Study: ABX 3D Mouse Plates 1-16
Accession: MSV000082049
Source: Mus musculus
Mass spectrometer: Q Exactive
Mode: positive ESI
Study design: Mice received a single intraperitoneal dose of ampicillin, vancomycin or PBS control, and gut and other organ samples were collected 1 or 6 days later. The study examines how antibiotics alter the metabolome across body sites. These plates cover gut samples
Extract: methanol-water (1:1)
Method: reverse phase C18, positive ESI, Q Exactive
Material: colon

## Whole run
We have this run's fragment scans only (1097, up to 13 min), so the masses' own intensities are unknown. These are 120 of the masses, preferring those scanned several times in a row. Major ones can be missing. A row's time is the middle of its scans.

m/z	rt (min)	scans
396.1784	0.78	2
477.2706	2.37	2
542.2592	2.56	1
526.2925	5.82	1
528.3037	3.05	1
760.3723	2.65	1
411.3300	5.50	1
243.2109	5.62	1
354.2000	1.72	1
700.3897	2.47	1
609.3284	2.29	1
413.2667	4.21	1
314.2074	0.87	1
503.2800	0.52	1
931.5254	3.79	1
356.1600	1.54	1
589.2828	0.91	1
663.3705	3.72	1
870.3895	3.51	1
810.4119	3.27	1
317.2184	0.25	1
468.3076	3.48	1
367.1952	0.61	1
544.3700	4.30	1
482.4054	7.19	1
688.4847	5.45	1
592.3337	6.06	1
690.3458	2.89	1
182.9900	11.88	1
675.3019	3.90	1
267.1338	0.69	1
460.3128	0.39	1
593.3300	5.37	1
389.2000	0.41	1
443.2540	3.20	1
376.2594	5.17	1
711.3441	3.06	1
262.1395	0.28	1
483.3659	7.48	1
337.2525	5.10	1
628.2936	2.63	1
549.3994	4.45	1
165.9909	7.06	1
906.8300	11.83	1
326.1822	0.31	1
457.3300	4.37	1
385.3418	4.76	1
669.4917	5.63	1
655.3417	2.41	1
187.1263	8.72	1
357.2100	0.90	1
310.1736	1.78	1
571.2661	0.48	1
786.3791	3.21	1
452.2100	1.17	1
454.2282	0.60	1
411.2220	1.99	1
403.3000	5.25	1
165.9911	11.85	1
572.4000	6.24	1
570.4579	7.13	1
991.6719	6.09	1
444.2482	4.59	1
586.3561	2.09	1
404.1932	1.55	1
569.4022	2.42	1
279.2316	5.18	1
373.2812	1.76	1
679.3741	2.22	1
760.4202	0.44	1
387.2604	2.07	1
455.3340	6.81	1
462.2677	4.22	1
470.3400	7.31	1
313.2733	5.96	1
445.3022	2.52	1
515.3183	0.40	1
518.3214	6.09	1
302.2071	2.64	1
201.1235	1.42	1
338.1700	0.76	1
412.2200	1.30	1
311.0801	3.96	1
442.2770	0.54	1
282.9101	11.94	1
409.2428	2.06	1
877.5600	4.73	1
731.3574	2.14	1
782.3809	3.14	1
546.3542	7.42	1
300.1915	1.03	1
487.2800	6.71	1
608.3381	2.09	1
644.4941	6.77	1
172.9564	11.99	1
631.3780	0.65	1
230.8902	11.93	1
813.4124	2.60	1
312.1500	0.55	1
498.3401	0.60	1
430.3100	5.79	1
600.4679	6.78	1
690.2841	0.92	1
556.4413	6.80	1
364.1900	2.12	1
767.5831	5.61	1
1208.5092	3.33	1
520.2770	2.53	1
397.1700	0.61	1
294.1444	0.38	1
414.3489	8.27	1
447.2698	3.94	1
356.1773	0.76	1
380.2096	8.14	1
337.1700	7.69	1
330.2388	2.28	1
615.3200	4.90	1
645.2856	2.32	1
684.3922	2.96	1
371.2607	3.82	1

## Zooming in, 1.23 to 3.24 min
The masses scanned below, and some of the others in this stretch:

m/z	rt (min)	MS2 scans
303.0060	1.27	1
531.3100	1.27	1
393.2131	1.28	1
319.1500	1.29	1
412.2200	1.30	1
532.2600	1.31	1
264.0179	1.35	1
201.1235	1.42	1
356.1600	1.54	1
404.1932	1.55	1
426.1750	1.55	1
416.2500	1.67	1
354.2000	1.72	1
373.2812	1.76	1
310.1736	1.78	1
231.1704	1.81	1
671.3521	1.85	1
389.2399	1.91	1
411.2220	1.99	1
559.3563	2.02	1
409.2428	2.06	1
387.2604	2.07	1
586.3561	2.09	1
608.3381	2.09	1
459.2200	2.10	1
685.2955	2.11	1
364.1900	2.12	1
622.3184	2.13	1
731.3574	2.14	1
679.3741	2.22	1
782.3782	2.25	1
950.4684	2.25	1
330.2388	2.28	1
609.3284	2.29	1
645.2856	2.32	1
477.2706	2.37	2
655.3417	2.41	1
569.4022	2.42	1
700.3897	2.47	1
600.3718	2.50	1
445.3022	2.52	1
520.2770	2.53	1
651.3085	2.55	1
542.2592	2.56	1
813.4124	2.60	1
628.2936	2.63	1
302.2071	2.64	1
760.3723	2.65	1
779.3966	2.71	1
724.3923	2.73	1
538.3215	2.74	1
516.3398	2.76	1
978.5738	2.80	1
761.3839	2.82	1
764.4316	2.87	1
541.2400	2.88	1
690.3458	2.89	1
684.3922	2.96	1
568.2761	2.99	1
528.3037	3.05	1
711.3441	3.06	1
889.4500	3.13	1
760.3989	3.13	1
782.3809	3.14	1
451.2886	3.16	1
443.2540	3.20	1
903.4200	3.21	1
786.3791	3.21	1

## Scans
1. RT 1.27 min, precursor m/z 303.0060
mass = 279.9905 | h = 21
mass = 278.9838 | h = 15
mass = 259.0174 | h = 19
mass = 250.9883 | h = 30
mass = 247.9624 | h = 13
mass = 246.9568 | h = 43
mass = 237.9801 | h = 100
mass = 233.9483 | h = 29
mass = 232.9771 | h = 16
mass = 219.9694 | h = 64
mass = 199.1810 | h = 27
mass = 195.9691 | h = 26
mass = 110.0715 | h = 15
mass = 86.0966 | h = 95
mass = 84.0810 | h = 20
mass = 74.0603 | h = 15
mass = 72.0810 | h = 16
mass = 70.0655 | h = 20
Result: Reads as inorganic or metal-containing ion.

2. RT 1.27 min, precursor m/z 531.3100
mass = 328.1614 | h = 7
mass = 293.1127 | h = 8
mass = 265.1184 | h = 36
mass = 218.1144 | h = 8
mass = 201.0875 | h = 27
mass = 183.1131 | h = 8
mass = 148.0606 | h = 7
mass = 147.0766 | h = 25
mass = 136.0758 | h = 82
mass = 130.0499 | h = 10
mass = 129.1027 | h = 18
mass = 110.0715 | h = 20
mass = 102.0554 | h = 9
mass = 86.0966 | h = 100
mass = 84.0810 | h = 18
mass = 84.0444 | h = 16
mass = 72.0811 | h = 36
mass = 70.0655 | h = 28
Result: Small ions: 148.0606 C5H10NO4+, 147.0766 C5H11N2O3+, 136.0758 C8H10NO+, 130.0499 C5H8NO3+, 129.1027 C6H13N2O+, 110.0715 C5H8N3+, 102.0554 C4H8NO2+, 86.0966 C5H12N+, 84.0810 C5H10N+, 84.0444 C4H6NO+, 72.0811 C4H10N+, 70.0655 C4H8N+. Commonly read as 136.0758 (tyrosine immonium), 110.0715 (histidine immonium), 86.0966 (leucine or isoleucine immonium), though other structures fit.

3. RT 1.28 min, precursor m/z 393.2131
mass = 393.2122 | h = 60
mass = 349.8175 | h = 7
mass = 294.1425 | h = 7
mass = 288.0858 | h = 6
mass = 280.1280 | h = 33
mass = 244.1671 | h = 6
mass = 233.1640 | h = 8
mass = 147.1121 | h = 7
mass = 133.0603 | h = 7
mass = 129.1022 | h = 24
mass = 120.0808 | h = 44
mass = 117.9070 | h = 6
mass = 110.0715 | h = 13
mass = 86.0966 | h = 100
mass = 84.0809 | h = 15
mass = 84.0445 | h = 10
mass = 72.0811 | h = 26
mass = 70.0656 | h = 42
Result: Tentatively Leu-Phe-Asn, CC(C)CC(N)C(=O)NC(Cc1ccccc1)C(=O)NC(CC(N)=O)C(=O)O or a related isomer (C19H28N4O5, [M+H]+). Likely class: Polypeptides. A better scan would help confirm this.
Peaks:
  393.2122 C19H29N4O5+ (precursor)
  147.1121 C6H15N2O2+
  133.0603 C4H9N2O3+
  129.1022 C6H13N2O+
  120.0808 C8H10N+
  110.0715 C5H8N3+
  86.0966 C5H12N+
  84.0809 C5H10N+
  84.0445 C4H6NO+
  72.0811 C4H10N+
  70.0656 C4H8N+

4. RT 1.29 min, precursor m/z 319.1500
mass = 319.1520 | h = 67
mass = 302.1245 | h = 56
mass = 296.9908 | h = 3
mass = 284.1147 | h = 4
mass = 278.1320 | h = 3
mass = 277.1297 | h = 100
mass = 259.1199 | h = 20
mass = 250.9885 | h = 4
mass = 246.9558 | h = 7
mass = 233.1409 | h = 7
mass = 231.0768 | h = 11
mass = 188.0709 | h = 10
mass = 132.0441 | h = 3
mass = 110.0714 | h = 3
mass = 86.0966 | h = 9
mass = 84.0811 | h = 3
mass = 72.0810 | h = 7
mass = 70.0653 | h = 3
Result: Best ion formula, uncertain: C14H19N6O3+.
Peaks:
  319.1520 C14H19N6O3+ (precursor)
  302.1245 C14H16N5O3+ loss of NH3
  277.1297 C13H17N4O3+ loss of CH2N2
  259.1199 C13H15N4O2+ loss of CH4N2O
  233.1409 C12H17N4O+ loss of C2H2N2O2
  231.0768 C12H11N2O3+ loss of C2H8N4
  188.0709 C11H10NO2+
  86.0966 C5H12N+
  72.0810 C4H10N+

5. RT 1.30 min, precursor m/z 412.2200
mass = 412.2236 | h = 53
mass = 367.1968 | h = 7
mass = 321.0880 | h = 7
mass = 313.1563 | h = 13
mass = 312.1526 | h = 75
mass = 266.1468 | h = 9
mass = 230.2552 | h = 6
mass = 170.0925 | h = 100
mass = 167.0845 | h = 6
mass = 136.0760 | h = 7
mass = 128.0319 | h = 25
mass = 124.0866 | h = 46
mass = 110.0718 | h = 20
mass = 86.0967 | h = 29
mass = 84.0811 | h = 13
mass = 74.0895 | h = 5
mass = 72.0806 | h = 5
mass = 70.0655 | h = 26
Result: Small ions: 170.0925 C7H12N3O2+, 136.0760 C8H10NO+, 124.0866 C6H10N3+, 86.0967 C5H12N+, 84.0811 C5H10N+, 72.0806 C4H10N+, 70.0655 C4H8N+. Commonly read as 86.0967 (leucine or isoleucine immonium), 70.0655 (proline immonium), though other structures fit.

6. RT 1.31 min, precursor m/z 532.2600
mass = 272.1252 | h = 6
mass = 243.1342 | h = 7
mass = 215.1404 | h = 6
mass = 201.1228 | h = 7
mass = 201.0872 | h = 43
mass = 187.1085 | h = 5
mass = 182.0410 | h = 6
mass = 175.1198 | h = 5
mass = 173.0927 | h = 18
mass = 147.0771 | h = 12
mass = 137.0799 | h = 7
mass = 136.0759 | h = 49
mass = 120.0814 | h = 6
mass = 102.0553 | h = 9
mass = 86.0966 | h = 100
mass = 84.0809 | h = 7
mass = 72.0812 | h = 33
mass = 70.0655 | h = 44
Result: Best ion formula, uncertain: C22H38N5O10+.
Peaks:
  272.1252 C11H18N3O5+
  243.1342 C11H19N2O4+
  201.1228 C9H17N2O3+
  201.0872 C8H13N2O4+
  187.1085 C8H15N2O3+
  182.0410 C3H8N3O6+
  175.1198 C6H15N4O2+
  173.0927 C7H13N2O3+
  147.0771 C5H11N2O3+
  136.0759 C8H10NO+
  120.0814 C8H10N+
  102.0553 C4H8NO2+
  86.0966 C5H12N+
  84.0809 C5H10N+
  72.0812 C4H10N+
  70.0655 C4H8N+

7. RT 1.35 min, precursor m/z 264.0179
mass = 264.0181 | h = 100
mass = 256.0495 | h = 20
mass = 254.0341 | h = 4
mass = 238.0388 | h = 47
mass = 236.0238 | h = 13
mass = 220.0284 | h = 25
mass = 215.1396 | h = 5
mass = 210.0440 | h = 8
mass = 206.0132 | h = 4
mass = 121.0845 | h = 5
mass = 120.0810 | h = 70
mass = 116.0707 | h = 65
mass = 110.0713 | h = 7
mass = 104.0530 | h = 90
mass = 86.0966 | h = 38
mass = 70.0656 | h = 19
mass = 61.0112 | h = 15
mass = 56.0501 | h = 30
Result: Candidate ion formulas, none certain: C8H10NO7S+ 0.09. Precursor loses CO to 236.0238, CO2 to 220.0284. Small ions: 70.0656 C4H8N+, 56.0501 C3H6N+. Commonly read as 70.0656 (proline immonium), though other structures fit.

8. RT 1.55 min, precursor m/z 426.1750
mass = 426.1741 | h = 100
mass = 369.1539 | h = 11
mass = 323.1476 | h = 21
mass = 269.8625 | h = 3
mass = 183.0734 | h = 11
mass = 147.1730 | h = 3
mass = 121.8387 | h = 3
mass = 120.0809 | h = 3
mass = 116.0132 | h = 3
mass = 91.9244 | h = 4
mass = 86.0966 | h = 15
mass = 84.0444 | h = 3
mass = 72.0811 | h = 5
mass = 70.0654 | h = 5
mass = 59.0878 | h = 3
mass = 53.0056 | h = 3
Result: Ion C19H25N5NaO5+, likely [M+Na]+ of C19H25N5O5; structure open. Likely class: Polypeptides. A better scan would help confirm this.
Ranked candidates for C19H25N5O5 [M+Na]+:
  CC(N)C(=O)NC(C)C(=O)NC(Cc1c[nH]c2ccccc12)C(=O)NCC(=O)O (in silico): 17%
  something else: 83%
Peaks:
  426.1741 C19H25N5NaO5+ (precursor)
  369.1539 C17H22N4NaO4+ loss of C2H3NO
  323.1476 C16H20N4NaO2+
  120.0809 C8H10N+
  86.0966 C5H12N+
  84.0444 C4H6NO+
  72.0811 C4H10N+
  70.0654 C4H8N+

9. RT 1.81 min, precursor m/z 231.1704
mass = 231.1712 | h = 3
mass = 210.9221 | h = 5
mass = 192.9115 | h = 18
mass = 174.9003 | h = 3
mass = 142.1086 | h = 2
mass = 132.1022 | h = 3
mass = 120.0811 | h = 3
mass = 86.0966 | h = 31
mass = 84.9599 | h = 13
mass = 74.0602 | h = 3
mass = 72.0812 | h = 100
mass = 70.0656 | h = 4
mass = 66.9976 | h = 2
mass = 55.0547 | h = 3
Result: Ion C11H23N2O3+, likely [M+H]+ of C11H22N2O3; structure open. Likely class: Carboxylic acids and derivatives.
Ranked candidates for C11H22N2O3 [M+H]+:
  Valylleucine, CC(C)CC(NC(=O)C(N)C(C)C)C(=O)O: 18%
  ValylIsoleucine, CCC(C)C(NC(=O)C(N)C(C)C)C(=O)O: 8%
  something else: 74%
Peaks:
  231.1712 C11H23N2O3+ (precursor)
  86.0966 C5H12N+
  72.0812 C4H10N+
  70.0656 C4H8N+

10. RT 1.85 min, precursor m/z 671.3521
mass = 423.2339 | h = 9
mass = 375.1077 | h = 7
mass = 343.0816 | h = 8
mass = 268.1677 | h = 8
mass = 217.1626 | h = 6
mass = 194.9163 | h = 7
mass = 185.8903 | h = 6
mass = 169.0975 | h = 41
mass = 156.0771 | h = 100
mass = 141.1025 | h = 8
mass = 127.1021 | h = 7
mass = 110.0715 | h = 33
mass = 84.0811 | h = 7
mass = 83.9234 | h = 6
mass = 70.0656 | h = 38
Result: Ion C32H47N8O8+, likely [M+H]+ of C32H46N8O8; structure open.
Ranked candidates for C32H46N8O8 [M+H]+:
  CC(NC(=O)C1CCCN1C(=O)C(Cc1ccccc1)NC(=O)C(N)C(C)O)C(=O)NC(C(=O)NC(Cc1cnc[nH]1)C(=O)O)C(C)C (in silico): 11%
  CC(NC(=O)C1CCCN1C(=O)C(NC(=O)C(N)Cc1ccccc1)C(C)O)C(=O)NC(C(=O)NC(Cc1cnc[nH]1)C(=O)O)C(C)C (in silico): 4%
  something else: 85%
Peaks:
  375.1077 C19H19O8+
  169.0975 C8H13N2O2+
  156.0771 C6H10N3O2+
  141.1025 C7H13N2O+
  110.0715 C5H8N3+
  84.0811 C5H10N+
  70.0656 C4H8N+

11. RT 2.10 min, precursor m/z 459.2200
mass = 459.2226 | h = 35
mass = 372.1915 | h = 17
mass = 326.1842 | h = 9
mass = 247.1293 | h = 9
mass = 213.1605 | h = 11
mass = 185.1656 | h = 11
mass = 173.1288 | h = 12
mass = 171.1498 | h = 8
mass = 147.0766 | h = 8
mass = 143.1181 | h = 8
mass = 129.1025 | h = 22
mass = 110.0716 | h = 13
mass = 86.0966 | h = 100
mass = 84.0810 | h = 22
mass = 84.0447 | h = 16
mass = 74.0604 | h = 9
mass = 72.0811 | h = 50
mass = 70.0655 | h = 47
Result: Best ion formula, uncertain: C21H32N4NaO6+. This ion alone may not settle the call.
Peaks:
  459.2226 C21H32N4NaO6+ (precursor)
  372.1915 C20H26N3O4+
  326.1842 C17H25N3NaO2+
  247.1293 C10H19N2O5+
  213.1605 C11H21N2O2+
  185.1656 C10H21N2O+
  173.1288 C8H17N2O2+
  171.1498 C9H19N2O+
  147.0766 C5H11N2O3+
  143.1181 C7H15N2O+
  129.1025 C6H13N2O+
  110.0716 C5H8N3+
  86.0966 C5H12N+
  84.0810 C5H10N+
  84.0447 C4H6NO+
  74.0604 C3H8NO+
  72.0811 C4H10N+
  70.0655 C4H8N+

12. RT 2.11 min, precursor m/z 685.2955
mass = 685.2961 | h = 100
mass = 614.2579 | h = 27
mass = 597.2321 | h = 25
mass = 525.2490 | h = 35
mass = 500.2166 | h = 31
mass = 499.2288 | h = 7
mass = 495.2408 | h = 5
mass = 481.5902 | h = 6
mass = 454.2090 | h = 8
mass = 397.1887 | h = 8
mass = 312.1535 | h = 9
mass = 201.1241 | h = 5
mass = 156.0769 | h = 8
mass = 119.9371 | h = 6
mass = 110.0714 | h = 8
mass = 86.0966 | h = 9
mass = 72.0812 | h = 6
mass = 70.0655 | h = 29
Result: Small ions: 156.0769 C6H10N3O2+, 110.0714 C5H8N3+, 86.0966 C5H12N+, 72.0812 C4H10N+, 70.0655 C4H8N+. Commonly read as 110.0714 (histidine immonium), 86.0966 (leucine or isoleucine immonium), 70.0655 (proline immonium), though other structures fit.

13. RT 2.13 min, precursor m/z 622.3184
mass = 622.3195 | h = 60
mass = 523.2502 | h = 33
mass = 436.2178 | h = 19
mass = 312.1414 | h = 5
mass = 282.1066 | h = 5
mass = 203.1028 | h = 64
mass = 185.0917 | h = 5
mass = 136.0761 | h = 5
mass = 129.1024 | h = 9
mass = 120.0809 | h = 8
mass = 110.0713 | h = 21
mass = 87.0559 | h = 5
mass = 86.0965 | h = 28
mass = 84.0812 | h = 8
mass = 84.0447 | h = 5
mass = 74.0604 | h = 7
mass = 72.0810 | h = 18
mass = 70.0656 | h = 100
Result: Candidate ion formulas, none certain: C27H48N3O13+ 0.09. Small ions: 136.0761 C8H10NO+, 129.1024 C6H13N2O+, 120.0809 C8H10N+, 110.0713 C5H8N3+, 86.0965 C5H12N+, 84.0812 C5H10N+, 84.0447 C4H6NO+, 74.0604 C3H8NO+, 72.0810 C4H10N+, 70.0656 C4H8N+. Commonly read as 110.0713 (histidine immonium), 86.0965 (leucine or isoleucine immonium), 70.0656 (proline immonium), though other structures fit.

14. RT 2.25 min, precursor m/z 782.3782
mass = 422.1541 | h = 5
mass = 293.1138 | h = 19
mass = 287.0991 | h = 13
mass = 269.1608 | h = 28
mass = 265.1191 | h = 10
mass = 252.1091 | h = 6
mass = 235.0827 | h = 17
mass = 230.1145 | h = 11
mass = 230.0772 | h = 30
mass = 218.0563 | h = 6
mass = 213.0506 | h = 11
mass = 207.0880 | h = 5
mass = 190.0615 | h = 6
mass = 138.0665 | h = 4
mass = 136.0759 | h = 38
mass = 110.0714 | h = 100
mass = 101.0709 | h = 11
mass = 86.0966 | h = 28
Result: Ion C32H52N11O12+, likely [M+H]+ of C32H51N11O12; structure open. A better scan would help confirm this.
Peaks:
  252.1091 C10H14N5O3+
  235.0827 C10H11N4O3+
  230.0772 C8H12N3O5+
  218.0563 C10H8N3O3+
  213.0506 C8H9N2O5+
  207.0880 C9H11N4O2+
  190.0615 C9H8N3O2+
  138.0665 C6H8N3O+
  136.0759 C8H10NO+
  110.0714 C5H8N3+
  101.0709 C4H9N2O+
  86.0966 C5H12N+

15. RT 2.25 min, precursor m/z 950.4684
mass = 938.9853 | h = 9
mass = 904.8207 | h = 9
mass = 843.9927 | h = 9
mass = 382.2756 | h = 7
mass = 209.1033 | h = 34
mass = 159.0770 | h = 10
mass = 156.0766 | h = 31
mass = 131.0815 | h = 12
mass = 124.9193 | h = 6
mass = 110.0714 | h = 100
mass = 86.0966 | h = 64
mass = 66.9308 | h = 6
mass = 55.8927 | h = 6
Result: Small ions: 159.0770 C6H11N2O3+, 156.0766 C6H10N3O2+, 131.0815 C5H11N2O2+, 110.0714 C5H8N3+, 86.0966 C5H12N+. Commonly read as 110.0714 (histidine immonium), 86.0966 (leucine or isoleucine immonium), though other structures fit.

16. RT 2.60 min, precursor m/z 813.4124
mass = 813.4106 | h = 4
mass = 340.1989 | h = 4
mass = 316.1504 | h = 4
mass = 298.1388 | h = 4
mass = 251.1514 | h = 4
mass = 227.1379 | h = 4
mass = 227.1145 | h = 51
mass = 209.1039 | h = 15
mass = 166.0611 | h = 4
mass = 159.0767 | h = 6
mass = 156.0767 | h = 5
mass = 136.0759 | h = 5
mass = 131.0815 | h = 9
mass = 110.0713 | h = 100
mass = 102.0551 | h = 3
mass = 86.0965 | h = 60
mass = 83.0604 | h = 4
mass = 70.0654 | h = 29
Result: Small ions: 159.0767 C6H11N2O3+, 136.0759 C8H10NO+, 131.0815 C5H11N2O2+, 110.0713 C5H8N3+, 86.0965 C5H12N+, 70.0654 C4H8N+. Commonly read as 110.0713 (histidine immonium), 86.0965 (leucine or isoleucine immonium), 70.0654 (proline immonium), though other structures fit.

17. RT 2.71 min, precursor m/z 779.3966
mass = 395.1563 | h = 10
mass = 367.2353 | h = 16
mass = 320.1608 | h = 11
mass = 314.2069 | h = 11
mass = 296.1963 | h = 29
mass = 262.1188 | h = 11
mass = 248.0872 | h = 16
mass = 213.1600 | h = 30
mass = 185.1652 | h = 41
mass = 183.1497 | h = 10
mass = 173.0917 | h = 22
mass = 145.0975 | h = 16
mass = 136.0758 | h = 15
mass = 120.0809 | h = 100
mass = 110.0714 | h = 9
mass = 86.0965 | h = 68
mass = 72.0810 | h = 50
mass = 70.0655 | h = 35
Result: Small ions: 173.0917 C7H13N2O3+, 145.0975 C6H13N2O2+, 136.0758 C8H10NO+, 120.0809 C8H10N+, 110.0714 C5H8N3+, 86.0965 C5H12N+, 72.0810 C4H10N+, 70.0655 C4H8N+. Commonly read as 120.0809 (phenylalanine immonium), 86.0965 (leucine or isoleucine immonium), 70.0655 (proline immonium), though other structures fit.

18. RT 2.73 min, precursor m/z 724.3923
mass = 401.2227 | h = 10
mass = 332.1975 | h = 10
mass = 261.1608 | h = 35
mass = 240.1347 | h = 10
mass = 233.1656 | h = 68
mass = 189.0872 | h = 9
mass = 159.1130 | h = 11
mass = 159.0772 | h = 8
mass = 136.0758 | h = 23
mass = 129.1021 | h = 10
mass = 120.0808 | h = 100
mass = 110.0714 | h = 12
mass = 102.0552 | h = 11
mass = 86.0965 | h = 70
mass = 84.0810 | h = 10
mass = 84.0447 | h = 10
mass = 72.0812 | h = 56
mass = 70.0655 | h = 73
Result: Small ions: 159.1130 C7H15N2O2+, 136.0758 C8H10NO+, 129.1021 C6H13N2O+, 120.0808 C8H10N+, 110.0714 C5H8N3+, 102.0552 C4H8NO2+, 86.0965 C5H12N+, 84.0810 C5H10N+, 84.0447 C4H6NO+, 72.0812 C4H10N+, 70.0655 C4H8N+. Commonly read as 136.0758 (tyrosine immonium), 120.0808 (phenylalanine immonium), 86.0965 (leucine or isoleucine immonium), though other structures fit.

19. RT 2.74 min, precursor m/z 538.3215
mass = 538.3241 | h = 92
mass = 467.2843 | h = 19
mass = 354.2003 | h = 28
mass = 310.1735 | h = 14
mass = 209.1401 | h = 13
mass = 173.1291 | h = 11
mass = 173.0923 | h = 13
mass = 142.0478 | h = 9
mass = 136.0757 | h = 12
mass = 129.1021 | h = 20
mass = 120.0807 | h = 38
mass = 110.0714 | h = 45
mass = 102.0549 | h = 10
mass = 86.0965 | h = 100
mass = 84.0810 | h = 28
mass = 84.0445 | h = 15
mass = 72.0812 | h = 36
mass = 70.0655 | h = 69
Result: Ion C24H45N5NaO7+, likely [M+Na]+ of C24H45N5O7; structure open. This ion alone may not settle the call.
Peaks:
  538.3241 C24H45N5NaO7+ (precursor)
  467.2843 C21H40N4NaO6+ loss of C3H5NO
  354.2003 C15H29N3NaO5+
  209.1401 C10H17N4O+
  173.1291 C8H17N2O2+
  173.0923 C7H13N2O3+
  142.0478 C4H9NNaO3+
  136.0757 C8H10NO+
  129.1021 C6H13N2O+
  120.0807 C8H10N+
  110.0714 C5H8N3+
  102.0549 C4H8NO2+
  86.0965 C5H12N+
  84.0810 C5H10N+
  84.0445 C4H6NO+
  72.0812 C4H10N+
  70.0655 C4H8N+

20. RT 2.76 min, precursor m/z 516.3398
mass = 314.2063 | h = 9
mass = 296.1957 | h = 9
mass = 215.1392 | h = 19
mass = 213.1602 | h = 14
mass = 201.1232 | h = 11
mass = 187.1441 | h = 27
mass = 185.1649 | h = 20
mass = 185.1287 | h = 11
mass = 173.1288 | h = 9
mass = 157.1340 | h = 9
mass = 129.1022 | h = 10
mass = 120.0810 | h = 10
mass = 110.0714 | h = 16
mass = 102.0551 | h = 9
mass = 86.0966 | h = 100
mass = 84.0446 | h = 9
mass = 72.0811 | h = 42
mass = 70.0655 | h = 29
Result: Appears at about the same time as scan 19, and the two masses fit one molecule, C24H45N5O7, as [M+Na]+ there and [M+H]+ here. That would make the ion C24H46N5O7+.
Peaks:
  215.1392 C10H19N2O3+
  213.1602 C11H21N2O2+
  201.1232 C9H17N2O3+
  187.1441 C9H19N2O2+
  185.1649 C10H21N2O+
  185.1287 C9H17N2O2+
  173.1288 C8H17N2O2+
  157.1340 C8H17N2O+
  129.1022 C6H13N2O+
  120.0810 C8H10N+
  110.0714 C5H8N3+
  102.0551 C4H8NO2+
  86.0966 C5H12N+
  84.0446 C4H6NO+
  72.0811 C4H10N+
  70.0655 C4H8N+

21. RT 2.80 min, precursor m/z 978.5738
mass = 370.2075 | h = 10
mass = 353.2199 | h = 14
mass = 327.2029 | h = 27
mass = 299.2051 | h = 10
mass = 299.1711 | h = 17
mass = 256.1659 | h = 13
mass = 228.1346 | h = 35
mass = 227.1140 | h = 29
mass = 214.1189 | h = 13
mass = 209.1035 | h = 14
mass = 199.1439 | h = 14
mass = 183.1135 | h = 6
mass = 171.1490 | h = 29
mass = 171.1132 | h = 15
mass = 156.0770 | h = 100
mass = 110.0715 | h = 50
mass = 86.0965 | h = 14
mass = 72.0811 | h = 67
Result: Small ions: 171.1132 C8H15N2O2+, 156.0770 C6H10N3O2+, 110.0715 C5H8N3+, 86.0965 C5H12N+, 72.0811 C4H10N+. Commonly read as 110.0715 (histidine immonium), though other structures fit.

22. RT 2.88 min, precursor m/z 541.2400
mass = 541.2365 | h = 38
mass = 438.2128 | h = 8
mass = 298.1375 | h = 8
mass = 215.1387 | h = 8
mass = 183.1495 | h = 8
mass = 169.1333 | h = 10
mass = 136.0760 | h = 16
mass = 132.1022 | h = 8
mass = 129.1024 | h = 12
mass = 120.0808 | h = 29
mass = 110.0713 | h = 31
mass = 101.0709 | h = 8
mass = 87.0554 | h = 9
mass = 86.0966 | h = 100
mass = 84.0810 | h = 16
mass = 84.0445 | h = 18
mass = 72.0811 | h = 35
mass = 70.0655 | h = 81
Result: Candidate ion formulas, none certain: C26H33N6O7+ 0.09. Small ions: 136.0760 C8H10NO+, 132.1022 C6H14NO2+, 129.1024 C6H13N2O+, 120.0808 C8H10N+, 110.0713 C5H8N3+, 101.0709 C4H9N2O+, 87.0554 C3H7N2O+, 86.0966 C5H12N+, 84.0810 C5H10N+, 84.0445 C4H6NO+, 72.0811 C4H10N+, 70.0655 C4H8N+. Commonly read as 136.0760 (tyrosine immonium), 120.0808 (phenylalanine immonium), 110.0713 (histidine immonium), though other structures fit.

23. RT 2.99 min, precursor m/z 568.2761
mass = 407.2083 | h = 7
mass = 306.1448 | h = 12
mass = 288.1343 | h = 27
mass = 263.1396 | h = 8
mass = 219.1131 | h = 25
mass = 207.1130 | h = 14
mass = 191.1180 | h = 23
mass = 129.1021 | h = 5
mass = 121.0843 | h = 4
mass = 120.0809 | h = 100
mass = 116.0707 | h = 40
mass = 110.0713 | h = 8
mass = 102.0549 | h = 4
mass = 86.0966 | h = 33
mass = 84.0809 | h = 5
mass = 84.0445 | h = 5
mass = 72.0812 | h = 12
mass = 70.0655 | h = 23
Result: Candidate ion formulas, none certain: C29H38N5O7+ 0.15. Small ions: 120.0809 C8H10N+, 116.0707 C5H10NO2+, 110.0713 C5H8N3+, 86.0966 C5H12N+, 84.0809 C5H10N+, 84.0445 C4H6NO+, 72.0812 C4H10N+, 70.0655 C4H8N+. Commonly read as 120.0809 (phenylalanine immonium), 86.0966 (leucine or isoleucine immonium), 70.0655 (proline immonium), though other structures fit.

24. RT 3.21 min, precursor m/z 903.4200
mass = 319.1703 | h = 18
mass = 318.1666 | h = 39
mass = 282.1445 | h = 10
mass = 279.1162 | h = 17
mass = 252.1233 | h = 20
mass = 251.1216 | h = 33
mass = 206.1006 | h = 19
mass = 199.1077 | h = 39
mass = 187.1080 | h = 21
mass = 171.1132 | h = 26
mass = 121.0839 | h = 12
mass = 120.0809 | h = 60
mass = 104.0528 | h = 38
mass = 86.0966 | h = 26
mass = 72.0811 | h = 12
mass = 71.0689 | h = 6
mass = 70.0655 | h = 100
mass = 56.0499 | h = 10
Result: Small ions: 171.1132 C8H15N2O2+, 120.0809 C8H10N+, 86.0966 C5H12N+, 72.0811 C4H10N+, 70.0655 C4H8N+, 56.0499 C3H6N+. Commonly read as 120.0809 (phenylalanine immonium), 86.0966 (leucine or isoleucine immonium), 70.0655 (proline immonium), though other structures fit.

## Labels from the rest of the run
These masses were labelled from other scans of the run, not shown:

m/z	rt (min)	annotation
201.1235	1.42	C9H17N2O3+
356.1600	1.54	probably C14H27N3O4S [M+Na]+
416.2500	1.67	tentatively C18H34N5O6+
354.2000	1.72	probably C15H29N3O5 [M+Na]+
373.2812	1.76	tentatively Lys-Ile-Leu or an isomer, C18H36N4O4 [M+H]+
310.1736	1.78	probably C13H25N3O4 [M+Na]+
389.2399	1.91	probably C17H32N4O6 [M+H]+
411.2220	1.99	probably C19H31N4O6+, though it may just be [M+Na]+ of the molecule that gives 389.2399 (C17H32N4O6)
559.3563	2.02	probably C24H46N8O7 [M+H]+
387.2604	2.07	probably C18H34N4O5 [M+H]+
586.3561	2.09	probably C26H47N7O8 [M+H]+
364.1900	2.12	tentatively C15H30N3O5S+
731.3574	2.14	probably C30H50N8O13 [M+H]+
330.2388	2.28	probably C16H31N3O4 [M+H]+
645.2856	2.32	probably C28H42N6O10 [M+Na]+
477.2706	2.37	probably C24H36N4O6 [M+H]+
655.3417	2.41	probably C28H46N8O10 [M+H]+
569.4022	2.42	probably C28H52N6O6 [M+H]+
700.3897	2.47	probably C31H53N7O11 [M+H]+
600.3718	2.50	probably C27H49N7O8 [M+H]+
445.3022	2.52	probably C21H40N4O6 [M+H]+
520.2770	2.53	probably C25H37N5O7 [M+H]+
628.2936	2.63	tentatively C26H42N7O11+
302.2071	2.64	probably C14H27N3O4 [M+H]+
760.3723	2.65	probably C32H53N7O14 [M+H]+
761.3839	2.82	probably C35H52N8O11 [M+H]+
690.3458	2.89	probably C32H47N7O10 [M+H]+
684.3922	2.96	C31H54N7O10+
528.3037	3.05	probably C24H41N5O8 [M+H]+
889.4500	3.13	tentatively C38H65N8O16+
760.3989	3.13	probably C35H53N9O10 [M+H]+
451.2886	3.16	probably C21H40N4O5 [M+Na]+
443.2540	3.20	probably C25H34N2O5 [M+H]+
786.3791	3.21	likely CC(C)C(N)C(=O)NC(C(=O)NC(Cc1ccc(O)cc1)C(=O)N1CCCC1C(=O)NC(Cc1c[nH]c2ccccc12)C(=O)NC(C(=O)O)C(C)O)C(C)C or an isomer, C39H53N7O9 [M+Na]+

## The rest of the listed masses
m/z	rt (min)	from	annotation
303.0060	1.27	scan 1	probably an inorganic or metal-containing ion
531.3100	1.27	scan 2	unassigned
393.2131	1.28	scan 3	tentatively Leu-Phe-Asn or an isomer, C19H28N4O5 [M+H]+
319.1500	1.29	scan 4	tentatively C14H19N6O3+
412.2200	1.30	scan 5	unassigned
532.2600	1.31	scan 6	tentatively C22H38N5O10+
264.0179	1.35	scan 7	unassigned
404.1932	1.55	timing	probably [M+H]+ of the molecule that gives 426.1750 (C19H25N5O5)
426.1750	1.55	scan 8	probably C19H25N5O5 [M+Na]+
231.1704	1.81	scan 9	probably C11H22N2O3 [M+H]+
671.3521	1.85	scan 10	probably C32H46N8O8 [M+H]+
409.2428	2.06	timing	probably [M+Na]+ of the molecule that gives 387.2604 (C18H34N4O5)
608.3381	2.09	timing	probably [M+Na]+ of the molecule that gives 586.3561 (C26H47N7O8)
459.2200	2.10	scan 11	tentatively C21H32N4NaO6+
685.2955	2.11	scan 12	unassigned
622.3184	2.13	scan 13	unassigned
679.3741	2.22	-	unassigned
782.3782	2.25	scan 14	probably C32H51N11O12 [M+H]+
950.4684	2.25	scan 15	unassigned
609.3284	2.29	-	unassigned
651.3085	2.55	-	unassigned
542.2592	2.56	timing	probably [M+Na]+ of the molecule that gives 520.2770 (C25H37N5O7)
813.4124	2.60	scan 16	unassigned
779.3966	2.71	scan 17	unassigned
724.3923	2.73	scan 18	unassigned
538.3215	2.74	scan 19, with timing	probably [M+Na]+ of the molecule that gives 516.3398 (C24H45N5O7)
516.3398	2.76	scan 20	probably C24H45N5O7 [M+H]+
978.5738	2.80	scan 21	unassigned
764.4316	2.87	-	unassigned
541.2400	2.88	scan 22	unassigned
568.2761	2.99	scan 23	unassigned
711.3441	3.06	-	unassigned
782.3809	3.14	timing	probably [M+Na]+ of the molecule that gives 760.3989 (C35H53N9O10)
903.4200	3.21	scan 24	unassigned

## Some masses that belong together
- At 1.55 min, 2 masses probably come from one molecule, C19H25N5O5: 426.1750 [M+Na]+ and 404.1932 [M+H]+.
- At 2.07 min, 2 masses probably come from one molecule, C18H34N4O5: 387.2604 [M+H]+ and 409.2428 [M+Na]+.
- At 2.09 min, 2 masses probably come from one molecule, C26H47N7O8: 586.3561 [M+H]+ and 608.3381 [M+Na]+.
- At 2.53 min, 2 masses probably come from one molecule, C25H37N5O7: 520.2770 [M+H]+ and 542.2592 [M+Na]+.
- At 2.76 min, 2 masses probably come from one molecule, C24H45N5O7: 516.3398 [M+H]+ and 538.3215 [M+Na]+.
- At 3.13 min, 2 masses probably come from one molecule, C35H53N9O10: 760.3989 [M+H]+ and 782.3809 [M+Na]+.